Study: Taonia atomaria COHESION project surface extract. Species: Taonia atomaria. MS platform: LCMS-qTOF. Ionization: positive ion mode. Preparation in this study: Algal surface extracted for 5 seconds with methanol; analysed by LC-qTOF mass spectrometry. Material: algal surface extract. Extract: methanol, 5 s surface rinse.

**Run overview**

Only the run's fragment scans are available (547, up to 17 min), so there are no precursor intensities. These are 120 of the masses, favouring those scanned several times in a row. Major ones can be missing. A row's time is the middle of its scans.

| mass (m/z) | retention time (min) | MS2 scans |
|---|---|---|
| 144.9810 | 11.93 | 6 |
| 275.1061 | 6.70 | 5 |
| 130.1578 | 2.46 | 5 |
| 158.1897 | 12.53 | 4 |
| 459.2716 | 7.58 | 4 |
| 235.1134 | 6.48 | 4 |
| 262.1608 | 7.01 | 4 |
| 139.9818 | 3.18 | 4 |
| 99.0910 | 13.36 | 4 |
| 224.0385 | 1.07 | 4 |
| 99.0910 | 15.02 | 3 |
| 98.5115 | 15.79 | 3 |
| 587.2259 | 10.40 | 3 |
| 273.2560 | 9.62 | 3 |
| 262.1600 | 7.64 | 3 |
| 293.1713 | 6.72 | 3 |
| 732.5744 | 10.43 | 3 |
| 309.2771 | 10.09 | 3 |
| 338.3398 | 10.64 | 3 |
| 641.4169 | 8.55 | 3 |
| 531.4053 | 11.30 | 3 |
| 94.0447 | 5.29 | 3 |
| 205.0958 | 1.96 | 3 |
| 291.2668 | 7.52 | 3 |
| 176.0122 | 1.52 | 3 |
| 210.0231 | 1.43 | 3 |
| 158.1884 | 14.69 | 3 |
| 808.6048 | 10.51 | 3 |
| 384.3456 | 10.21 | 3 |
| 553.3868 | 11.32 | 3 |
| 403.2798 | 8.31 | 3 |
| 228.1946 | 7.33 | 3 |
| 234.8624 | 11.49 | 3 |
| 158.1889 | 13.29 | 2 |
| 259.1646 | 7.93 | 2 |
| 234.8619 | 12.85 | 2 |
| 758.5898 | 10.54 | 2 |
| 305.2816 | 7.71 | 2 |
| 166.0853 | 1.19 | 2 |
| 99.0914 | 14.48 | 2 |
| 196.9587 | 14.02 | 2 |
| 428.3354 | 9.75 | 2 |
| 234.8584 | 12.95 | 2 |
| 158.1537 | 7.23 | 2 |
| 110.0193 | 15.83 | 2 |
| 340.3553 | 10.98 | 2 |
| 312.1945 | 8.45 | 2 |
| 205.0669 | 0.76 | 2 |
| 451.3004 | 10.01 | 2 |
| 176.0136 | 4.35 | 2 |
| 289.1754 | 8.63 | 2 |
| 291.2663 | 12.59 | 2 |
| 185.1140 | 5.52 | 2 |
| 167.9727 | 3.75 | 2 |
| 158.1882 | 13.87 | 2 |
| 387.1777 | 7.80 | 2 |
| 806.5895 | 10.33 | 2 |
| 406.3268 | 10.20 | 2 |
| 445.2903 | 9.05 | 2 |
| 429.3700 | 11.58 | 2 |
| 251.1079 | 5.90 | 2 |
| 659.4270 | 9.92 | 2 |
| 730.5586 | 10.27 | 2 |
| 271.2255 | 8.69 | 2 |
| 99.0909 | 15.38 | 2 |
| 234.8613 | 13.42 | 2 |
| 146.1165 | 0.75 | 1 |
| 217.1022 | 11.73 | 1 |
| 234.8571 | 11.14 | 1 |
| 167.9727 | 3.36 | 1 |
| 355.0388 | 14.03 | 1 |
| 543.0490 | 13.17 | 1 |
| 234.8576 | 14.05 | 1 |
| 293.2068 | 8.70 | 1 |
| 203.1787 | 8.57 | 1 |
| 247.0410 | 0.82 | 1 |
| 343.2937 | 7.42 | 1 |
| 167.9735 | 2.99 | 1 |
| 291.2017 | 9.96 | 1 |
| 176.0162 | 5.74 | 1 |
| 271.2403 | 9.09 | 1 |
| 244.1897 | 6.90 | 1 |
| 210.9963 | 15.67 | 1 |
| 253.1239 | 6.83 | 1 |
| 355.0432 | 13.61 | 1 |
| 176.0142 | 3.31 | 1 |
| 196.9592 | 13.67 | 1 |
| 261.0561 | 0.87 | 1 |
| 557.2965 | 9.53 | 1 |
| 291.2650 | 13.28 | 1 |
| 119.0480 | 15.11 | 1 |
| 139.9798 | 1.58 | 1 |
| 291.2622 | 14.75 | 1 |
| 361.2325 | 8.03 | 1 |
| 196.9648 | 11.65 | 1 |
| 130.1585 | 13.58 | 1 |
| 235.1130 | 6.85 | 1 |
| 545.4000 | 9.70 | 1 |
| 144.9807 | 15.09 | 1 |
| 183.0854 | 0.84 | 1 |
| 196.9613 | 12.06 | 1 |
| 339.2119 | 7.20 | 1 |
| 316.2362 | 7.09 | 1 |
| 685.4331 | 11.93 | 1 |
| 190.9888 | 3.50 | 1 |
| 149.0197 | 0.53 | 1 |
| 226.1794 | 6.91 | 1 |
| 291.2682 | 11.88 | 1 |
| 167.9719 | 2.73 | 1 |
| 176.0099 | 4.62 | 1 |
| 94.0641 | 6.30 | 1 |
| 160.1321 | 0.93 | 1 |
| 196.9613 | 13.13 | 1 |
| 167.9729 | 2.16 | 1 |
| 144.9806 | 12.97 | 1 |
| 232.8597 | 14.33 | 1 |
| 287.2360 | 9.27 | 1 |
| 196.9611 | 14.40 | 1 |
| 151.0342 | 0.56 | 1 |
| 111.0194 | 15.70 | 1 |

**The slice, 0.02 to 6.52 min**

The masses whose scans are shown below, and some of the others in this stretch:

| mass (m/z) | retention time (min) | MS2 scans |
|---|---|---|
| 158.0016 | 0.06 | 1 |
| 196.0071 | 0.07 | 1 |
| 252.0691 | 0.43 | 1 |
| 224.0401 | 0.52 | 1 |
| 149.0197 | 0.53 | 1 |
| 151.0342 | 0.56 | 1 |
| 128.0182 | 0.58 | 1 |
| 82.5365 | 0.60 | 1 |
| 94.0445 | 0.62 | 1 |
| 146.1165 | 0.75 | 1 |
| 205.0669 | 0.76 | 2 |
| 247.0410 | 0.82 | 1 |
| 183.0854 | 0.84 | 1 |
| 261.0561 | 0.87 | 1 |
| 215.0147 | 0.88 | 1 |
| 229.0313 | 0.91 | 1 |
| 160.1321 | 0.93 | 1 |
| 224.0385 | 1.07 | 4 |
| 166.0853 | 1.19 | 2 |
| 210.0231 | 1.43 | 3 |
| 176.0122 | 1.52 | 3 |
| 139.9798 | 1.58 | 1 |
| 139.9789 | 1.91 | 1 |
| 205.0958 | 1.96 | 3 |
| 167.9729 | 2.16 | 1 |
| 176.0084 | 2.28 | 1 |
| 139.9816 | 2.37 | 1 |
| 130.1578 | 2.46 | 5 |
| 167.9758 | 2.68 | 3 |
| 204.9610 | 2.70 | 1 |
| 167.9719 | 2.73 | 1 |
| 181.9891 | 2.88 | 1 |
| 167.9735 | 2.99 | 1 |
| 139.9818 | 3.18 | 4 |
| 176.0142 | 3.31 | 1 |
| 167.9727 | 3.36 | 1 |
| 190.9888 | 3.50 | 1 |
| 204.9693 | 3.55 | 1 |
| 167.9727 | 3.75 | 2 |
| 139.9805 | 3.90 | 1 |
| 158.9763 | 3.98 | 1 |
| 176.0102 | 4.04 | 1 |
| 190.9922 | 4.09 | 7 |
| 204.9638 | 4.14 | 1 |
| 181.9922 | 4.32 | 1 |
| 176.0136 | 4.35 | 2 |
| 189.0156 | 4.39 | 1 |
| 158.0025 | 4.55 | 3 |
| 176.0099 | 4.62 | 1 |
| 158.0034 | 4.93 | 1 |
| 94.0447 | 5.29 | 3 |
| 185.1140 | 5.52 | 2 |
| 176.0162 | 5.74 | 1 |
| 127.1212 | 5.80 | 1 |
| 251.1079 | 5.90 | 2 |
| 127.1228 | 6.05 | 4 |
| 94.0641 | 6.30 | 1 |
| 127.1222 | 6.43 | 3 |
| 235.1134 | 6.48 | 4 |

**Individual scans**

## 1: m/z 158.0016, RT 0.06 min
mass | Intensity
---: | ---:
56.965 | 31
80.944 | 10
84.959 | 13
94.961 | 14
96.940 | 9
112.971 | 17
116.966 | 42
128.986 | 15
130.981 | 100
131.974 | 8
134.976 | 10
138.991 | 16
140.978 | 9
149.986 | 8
Likely inorganic or metal-containing ion.

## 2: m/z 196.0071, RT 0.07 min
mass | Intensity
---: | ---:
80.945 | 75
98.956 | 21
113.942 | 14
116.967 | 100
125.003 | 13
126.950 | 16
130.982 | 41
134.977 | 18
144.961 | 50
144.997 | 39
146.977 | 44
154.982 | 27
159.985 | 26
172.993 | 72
Likely inorganic or metal-containing ion.

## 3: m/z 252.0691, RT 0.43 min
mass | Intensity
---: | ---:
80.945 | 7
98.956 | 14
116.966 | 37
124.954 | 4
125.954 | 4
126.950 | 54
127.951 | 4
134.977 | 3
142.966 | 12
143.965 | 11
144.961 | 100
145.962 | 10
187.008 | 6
Likely inorganic or metal-containing ion.

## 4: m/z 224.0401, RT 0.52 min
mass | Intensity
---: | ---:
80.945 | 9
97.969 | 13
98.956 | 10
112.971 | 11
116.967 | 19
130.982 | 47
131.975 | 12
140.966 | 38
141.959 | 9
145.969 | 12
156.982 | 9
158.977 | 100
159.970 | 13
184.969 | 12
Likely inorganic or metal-containing ion.

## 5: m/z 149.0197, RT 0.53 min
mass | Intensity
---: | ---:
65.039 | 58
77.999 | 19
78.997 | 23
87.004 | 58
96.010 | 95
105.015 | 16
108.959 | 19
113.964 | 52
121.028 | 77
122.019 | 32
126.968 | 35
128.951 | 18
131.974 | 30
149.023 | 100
Small ions: 65.039 C5H5+.

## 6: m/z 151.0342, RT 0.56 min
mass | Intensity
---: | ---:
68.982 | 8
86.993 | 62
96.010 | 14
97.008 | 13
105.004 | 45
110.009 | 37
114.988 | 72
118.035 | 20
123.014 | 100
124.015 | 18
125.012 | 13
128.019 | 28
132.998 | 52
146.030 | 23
Likely magnesium adduct ion: MgC5H7N2O2+. A better scan would help confirm this.

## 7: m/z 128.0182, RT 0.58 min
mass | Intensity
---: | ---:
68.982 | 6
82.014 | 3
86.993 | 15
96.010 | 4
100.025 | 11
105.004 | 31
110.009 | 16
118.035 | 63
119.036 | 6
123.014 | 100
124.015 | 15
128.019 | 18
Likely magnesium adduct ion: MgC3H6NO3+.

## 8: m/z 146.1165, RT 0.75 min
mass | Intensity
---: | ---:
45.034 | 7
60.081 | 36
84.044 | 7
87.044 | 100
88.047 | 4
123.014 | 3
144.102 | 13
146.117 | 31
The ion is C7H16NO2+.

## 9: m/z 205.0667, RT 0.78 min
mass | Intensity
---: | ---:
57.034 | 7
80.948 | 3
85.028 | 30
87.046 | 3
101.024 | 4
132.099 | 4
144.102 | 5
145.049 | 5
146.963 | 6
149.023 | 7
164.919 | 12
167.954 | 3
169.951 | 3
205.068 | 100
The ion is C6H14NaO6+. A better scan would help confirm this.

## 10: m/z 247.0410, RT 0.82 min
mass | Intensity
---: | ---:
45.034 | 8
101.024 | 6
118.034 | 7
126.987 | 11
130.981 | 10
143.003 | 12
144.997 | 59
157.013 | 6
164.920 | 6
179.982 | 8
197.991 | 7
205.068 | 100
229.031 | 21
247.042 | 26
Small ions: 101.024 C4H5O3+, 45.034 C2H5O+.

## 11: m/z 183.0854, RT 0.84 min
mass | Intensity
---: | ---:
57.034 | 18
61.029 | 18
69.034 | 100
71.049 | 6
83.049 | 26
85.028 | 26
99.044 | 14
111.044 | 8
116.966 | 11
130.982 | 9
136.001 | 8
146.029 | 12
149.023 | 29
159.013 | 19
[M+H]+ of C6H14O6. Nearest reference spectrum Mannitol, OCC(O)C(O)C(O)C(O)CO; the fit is partial, so an isomer is as likely. Compound class: Organic oxygen compounds > Organooxygen compounds.

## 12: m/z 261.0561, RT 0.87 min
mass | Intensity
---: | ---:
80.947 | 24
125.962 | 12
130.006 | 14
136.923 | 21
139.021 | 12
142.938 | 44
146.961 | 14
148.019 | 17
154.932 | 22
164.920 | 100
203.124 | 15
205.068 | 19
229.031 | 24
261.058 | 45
Mass differences fit CH4O to 229.031. Best ion formula, uncertain: C8H14NaO8+. A better scan would help confirm this. Much of the strong signal is not assigned to this ion.

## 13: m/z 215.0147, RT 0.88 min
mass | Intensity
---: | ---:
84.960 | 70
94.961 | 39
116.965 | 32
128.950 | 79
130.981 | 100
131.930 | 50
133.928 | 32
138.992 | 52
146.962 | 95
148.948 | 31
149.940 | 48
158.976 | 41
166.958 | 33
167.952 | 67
Likely inorganic or metal-containing ion.

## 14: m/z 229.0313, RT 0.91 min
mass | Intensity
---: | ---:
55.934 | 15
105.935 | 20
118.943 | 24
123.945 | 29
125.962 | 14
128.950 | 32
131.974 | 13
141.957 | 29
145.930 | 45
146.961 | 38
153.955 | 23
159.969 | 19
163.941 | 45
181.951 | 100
Likely inorganic or metal-containing ion.

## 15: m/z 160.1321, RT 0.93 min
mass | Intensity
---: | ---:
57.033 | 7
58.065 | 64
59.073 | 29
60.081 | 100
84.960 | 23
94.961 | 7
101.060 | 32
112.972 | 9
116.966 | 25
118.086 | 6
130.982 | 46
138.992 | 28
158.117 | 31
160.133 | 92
The ion is C8H18NO2+.

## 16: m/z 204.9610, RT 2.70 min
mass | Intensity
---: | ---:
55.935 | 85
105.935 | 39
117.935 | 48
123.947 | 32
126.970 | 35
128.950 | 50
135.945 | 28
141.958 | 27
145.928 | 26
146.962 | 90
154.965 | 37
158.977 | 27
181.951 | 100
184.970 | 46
Likely inorganic or metal-containing ion.

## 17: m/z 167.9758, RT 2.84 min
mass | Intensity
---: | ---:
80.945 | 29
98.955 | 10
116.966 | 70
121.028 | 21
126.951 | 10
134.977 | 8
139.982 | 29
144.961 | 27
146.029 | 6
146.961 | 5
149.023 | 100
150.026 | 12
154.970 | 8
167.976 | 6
Mass differences fit CO to 139.982.

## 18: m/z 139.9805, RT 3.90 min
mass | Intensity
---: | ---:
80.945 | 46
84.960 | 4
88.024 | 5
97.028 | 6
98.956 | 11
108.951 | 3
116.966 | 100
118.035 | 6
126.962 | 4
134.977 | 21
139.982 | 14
Likely inorganic or metal-containing ion.

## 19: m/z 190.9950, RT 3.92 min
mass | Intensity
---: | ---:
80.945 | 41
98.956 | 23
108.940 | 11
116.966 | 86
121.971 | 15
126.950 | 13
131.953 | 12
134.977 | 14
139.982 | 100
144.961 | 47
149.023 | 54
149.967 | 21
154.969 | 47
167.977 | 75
Likely inorganic or metal-containing ion.

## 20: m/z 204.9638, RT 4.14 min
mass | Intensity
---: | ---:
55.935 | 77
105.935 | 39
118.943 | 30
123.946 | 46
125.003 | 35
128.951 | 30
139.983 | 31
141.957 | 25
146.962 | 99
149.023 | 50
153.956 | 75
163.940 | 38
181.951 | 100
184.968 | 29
Likely inorganic or metal-containing ion.

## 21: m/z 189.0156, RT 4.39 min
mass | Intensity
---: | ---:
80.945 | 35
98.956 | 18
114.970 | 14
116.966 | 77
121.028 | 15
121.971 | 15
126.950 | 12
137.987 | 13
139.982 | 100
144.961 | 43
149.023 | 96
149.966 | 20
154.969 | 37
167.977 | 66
Likely inorganic or metal-containing ion.

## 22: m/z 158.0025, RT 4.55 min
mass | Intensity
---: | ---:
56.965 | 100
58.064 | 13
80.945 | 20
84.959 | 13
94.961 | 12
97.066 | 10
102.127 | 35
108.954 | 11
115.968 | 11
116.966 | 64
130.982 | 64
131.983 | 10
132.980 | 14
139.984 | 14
Likely inorganic or metal-containing ion.

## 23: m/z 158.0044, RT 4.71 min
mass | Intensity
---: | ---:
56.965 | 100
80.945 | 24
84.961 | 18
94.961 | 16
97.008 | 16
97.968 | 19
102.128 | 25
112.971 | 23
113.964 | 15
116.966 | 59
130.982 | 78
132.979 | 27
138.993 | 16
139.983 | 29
Likely inorganic or metal-containing ion.

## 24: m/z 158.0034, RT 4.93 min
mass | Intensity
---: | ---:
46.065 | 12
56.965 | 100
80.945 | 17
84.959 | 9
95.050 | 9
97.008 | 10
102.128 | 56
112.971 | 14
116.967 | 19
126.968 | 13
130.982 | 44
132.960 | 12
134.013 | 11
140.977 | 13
Likely inorganic or metal-containing ion.

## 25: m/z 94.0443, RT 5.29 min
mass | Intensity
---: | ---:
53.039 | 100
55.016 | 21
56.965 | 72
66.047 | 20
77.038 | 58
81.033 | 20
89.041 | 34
No confident match or formula.

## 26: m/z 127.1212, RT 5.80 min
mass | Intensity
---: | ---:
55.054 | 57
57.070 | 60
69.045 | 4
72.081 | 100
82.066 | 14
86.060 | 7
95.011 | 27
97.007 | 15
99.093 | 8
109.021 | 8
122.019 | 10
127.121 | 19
Ion C7H15N2+, likely [M+H]+ of C7H14N2; structure open.
Possible structures for C7H14N2 [M+H]+ (probability):
- N'-butyl-N-ethylmethanediimine, CCCCN=C=NCC 0.06
- CCN=C=NCC(C)C (in silico) 0.06
- N-butan-2-ylidene-N'-ethylmethanimidamide, CCN=CN=C(C)CC 0.03
- N'-tert-butyl-N-ethylmethanediimine, CCN=C=NC(C)(C)C 0.03
- none of these 0.82

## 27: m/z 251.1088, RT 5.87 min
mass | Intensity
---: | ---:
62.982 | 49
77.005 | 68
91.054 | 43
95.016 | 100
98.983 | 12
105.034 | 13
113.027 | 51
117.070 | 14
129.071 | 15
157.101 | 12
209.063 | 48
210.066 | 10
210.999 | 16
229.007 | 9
Mass differences fit C3H6 to 209.063. Small ions: 157.101 C12H13+, 117.070 C9H9+, 91.054 C7H7+. Possible markers: 91.054 (benzyl or tropylium).

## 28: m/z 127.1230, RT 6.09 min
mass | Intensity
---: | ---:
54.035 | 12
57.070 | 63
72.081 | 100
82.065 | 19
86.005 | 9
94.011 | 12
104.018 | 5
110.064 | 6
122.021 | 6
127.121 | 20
Mass differences fit C2H7N to 82.065. Ion C7H15N2+, likely [M+H]+ of C7H14N2; structure open.

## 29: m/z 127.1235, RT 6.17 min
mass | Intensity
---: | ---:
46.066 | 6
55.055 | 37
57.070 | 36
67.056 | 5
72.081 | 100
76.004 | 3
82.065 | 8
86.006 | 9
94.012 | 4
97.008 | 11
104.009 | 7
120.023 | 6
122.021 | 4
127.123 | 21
Ion C7H15N2+, likely [M+H]+ of C7H14N2; structure open.

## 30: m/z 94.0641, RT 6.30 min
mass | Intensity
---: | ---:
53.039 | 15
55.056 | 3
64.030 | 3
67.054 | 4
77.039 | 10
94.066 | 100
The ion is C6H8N+.

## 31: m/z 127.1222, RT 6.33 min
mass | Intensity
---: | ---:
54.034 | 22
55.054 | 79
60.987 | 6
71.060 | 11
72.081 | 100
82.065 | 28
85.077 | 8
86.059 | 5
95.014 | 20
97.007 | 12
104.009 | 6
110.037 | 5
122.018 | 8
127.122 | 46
The ion is C7H15N2+.

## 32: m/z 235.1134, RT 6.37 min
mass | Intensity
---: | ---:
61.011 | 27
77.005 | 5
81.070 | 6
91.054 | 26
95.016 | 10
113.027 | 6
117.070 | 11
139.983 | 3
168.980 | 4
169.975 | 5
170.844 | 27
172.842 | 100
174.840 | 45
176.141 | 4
Small ions: 117.070 C9H9+, 91.054 C7H7+, 81.070 C6H9+. Possible markers: 91.054 (benzyl or tropylium).

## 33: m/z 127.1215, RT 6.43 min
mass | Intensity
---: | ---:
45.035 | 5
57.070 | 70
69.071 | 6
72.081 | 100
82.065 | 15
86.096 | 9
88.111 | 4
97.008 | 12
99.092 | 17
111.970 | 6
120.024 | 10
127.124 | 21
Mass differences fit C2H7N to 82.065. Best ion formula, uncertain: C7H15N2+.
Possible structures for C7H14N2 [M+H]+ (probability):
- CCN=C=NCC(C)C (in silico) 0.07
- N'-butyl-N-ethylmethanediimine, CCCCN=C=NCC 0.05
- none of these 0.88

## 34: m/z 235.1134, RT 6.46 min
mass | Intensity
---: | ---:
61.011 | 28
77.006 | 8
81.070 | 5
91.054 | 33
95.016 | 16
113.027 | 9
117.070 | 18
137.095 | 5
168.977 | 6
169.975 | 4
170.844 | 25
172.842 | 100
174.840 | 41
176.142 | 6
Small ions: 117.070 C9H9+, 91.054 C7H7+. Possible markers: 91.054 (benzyl or tropylium).

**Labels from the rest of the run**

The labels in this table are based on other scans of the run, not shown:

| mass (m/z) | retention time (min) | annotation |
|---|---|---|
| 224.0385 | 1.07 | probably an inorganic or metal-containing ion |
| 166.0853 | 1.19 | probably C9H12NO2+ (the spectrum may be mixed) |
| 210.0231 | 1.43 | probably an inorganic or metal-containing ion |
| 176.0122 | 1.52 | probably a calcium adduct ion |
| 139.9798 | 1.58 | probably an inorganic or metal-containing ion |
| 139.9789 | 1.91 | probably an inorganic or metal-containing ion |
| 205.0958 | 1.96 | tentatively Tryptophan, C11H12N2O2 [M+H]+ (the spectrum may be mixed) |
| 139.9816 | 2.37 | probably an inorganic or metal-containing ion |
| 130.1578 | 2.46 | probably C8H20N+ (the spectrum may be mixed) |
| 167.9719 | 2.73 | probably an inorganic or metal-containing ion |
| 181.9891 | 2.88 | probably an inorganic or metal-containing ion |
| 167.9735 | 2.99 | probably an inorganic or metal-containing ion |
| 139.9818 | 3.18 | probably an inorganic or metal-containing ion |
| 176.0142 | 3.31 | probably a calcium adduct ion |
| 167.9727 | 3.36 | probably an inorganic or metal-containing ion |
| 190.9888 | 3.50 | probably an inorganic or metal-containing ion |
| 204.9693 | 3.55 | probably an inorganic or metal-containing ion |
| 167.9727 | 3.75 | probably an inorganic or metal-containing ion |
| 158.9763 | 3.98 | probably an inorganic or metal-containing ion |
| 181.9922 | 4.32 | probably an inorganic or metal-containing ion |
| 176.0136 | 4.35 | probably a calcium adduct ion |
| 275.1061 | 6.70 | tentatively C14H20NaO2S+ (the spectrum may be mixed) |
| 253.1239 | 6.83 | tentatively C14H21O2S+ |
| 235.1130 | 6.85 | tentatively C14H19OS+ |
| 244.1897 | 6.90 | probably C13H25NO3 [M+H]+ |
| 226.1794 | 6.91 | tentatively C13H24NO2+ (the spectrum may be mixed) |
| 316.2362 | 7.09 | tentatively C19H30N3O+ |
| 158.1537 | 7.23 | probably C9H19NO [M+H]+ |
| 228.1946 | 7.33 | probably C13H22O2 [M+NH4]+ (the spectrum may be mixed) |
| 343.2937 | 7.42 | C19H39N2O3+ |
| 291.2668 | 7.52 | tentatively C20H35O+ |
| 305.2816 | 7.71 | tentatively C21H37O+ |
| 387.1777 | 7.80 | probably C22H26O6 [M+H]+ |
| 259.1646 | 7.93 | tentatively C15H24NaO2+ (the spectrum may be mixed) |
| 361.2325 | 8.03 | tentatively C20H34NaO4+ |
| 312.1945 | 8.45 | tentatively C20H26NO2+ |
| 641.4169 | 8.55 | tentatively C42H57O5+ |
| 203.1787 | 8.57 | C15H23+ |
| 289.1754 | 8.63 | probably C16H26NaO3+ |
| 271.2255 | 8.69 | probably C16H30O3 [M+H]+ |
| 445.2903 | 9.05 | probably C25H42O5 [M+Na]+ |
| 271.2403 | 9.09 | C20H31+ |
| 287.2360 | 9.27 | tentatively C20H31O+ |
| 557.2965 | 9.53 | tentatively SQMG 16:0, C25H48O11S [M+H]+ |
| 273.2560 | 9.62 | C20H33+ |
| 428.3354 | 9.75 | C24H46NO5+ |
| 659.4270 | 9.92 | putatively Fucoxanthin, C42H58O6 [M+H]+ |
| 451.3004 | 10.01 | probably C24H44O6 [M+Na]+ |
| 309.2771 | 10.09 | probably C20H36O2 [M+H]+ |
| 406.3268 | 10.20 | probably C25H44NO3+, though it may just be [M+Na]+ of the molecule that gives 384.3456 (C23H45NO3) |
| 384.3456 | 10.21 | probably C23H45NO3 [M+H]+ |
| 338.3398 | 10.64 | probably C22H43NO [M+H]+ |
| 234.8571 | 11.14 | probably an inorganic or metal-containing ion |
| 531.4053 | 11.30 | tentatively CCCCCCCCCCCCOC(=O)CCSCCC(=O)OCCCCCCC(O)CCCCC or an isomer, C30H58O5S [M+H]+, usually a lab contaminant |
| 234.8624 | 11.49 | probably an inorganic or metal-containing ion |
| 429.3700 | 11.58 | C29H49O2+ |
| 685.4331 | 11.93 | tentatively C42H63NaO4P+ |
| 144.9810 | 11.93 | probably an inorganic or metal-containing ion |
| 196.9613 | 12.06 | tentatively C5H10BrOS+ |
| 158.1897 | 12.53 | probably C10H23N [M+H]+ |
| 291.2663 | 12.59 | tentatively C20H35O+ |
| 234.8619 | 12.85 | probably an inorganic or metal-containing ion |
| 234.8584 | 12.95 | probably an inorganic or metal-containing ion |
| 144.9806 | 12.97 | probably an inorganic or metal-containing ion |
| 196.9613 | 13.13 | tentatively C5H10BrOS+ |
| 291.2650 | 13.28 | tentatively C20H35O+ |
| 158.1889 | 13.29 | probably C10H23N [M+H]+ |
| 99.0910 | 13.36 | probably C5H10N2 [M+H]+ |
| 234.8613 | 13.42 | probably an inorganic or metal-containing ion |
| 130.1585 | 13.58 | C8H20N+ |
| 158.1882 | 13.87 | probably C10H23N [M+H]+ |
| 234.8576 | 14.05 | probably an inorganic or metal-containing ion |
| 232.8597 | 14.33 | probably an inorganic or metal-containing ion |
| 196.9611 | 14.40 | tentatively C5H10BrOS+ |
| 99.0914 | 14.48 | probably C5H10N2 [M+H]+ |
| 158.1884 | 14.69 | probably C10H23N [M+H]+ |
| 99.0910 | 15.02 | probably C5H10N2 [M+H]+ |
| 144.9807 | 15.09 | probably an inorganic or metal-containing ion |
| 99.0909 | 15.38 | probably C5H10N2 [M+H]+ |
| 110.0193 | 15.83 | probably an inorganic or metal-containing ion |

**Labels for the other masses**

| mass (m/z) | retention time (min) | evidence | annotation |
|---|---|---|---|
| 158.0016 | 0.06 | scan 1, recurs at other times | probably an inorganic or metal-containing ion (perhaps background, or a peak's tail) |
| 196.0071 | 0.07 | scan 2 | probably an inorganic or metal-containing ion |
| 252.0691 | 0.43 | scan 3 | probably an inorganic or metal-containing ion |
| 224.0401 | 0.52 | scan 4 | probably an inorganic or metal-containing ion |
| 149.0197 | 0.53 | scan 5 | not assigned |
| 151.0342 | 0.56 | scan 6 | probably a magnesium adduct ion |
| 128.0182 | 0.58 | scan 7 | probably a magnesium adduct ion |
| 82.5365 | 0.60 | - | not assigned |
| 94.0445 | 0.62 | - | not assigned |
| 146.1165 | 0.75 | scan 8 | C7H16NO2+ |
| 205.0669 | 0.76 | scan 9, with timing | probably [M+Na]+ of the molecule that gives 183.0854 (tentatively Mannitol or an isomer) |
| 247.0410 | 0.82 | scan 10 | not assigned |
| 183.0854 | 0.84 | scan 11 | tentatively Mannitol or an isomer, C6H14O6 [M+H]+ |
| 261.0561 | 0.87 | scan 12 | tentatively C8H14NaO8+ (the spectrum may be mixed) |
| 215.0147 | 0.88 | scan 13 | probably an inorganic or metal-containing ion |
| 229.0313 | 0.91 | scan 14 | probably an inorganic or metal-containing ion |
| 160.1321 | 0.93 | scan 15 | C8H18NO2+ |
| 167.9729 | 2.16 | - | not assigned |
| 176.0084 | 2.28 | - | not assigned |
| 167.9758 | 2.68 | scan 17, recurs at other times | not assigned (perhaps background, or a peak's tail) |
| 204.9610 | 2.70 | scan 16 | probably an inorganic or metal-containing ion |
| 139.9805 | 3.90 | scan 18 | probably an inorganic or metal-containing ion |
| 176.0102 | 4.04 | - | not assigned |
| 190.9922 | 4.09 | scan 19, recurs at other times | probably an inorganic or metal-containing ion (perhaps background, or a peak's tail) |
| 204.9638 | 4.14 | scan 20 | probably an inorganic or metal-containing ion |
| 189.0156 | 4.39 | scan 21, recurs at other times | probably an inorganic or metal-containing ion (perhaps background, or a peak's tail) |
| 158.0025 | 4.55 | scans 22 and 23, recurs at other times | probably an inorganic or metal-containing ion (perhaps background, or a peak's tail) |
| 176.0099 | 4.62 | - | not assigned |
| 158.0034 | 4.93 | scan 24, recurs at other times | probably an inorganic or metal-containing ion (perhaps background, or a peak's tail) |
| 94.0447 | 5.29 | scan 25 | not assigned |
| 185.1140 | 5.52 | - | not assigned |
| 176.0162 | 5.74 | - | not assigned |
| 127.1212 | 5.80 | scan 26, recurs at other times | probably C7H14N2 [M+H]+ (perhaps background, or a peak's tail) |
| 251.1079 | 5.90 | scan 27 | not assigned |
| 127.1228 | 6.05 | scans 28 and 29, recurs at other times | probably C7H14N2 [M+H]+ (perhaps background, or a peak's tail) |
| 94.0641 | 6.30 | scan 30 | C6H8N+ |
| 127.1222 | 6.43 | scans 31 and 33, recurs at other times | C7H15N2+ (perhaps background, or a peak's tail) |
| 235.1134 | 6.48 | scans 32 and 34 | not assigned |
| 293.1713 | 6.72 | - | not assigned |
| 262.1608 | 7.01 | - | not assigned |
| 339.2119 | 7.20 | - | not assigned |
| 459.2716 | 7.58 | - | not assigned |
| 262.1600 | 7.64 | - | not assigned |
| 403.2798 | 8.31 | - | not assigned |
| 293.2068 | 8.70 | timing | probably [M+Na]+ of the molecule that gives 271.2255 (C16H30O3) |
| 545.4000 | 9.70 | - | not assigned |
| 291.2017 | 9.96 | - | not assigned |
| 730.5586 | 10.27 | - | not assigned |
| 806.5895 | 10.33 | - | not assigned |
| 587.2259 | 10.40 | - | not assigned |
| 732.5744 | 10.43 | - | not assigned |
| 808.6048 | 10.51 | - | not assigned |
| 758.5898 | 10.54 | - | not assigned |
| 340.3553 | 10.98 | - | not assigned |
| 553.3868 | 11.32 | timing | probably [M+Na]+ of the molecule that gives 531.4053 (tentatively CCCCCCCCCCCCOC(=O)CCSCCC(=O)OCCCCCCC(O)CCCCC or an isomer), usually a lab contaminant |
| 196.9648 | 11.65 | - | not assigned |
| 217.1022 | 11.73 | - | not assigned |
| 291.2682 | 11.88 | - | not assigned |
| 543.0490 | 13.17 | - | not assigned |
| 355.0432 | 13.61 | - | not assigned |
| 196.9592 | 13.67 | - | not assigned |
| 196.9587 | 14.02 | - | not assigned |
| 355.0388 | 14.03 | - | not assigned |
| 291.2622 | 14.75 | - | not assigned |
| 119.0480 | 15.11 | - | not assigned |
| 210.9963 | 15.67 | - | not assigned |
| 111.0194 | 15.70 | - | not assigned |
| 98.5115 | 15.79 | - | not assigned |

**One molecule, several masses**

- At 0.84 min, 2 masses probably come from one molecule, tentatively Mannitol or an isomer (C6H14O6): 183.0854 [M+H]+ and 205.0669 [M+Na]+.
- At 8.69 min, 2 masses probably come from one molecule, C16H30O3: 271.2255 [M+H]+ and 293.2068 [M+Na]+.
- At 11.30 min, 2 masses probably come from one molecule, tentatively CCCCCCCCCCCCOC(=O)CCSCCC(=O)OCCCCCCC(O)CCCCC or an isomer (C30H58O5S), usually a lab contaminant: 531.4053 [M+H]+ and 553.3868 [M+Na]+.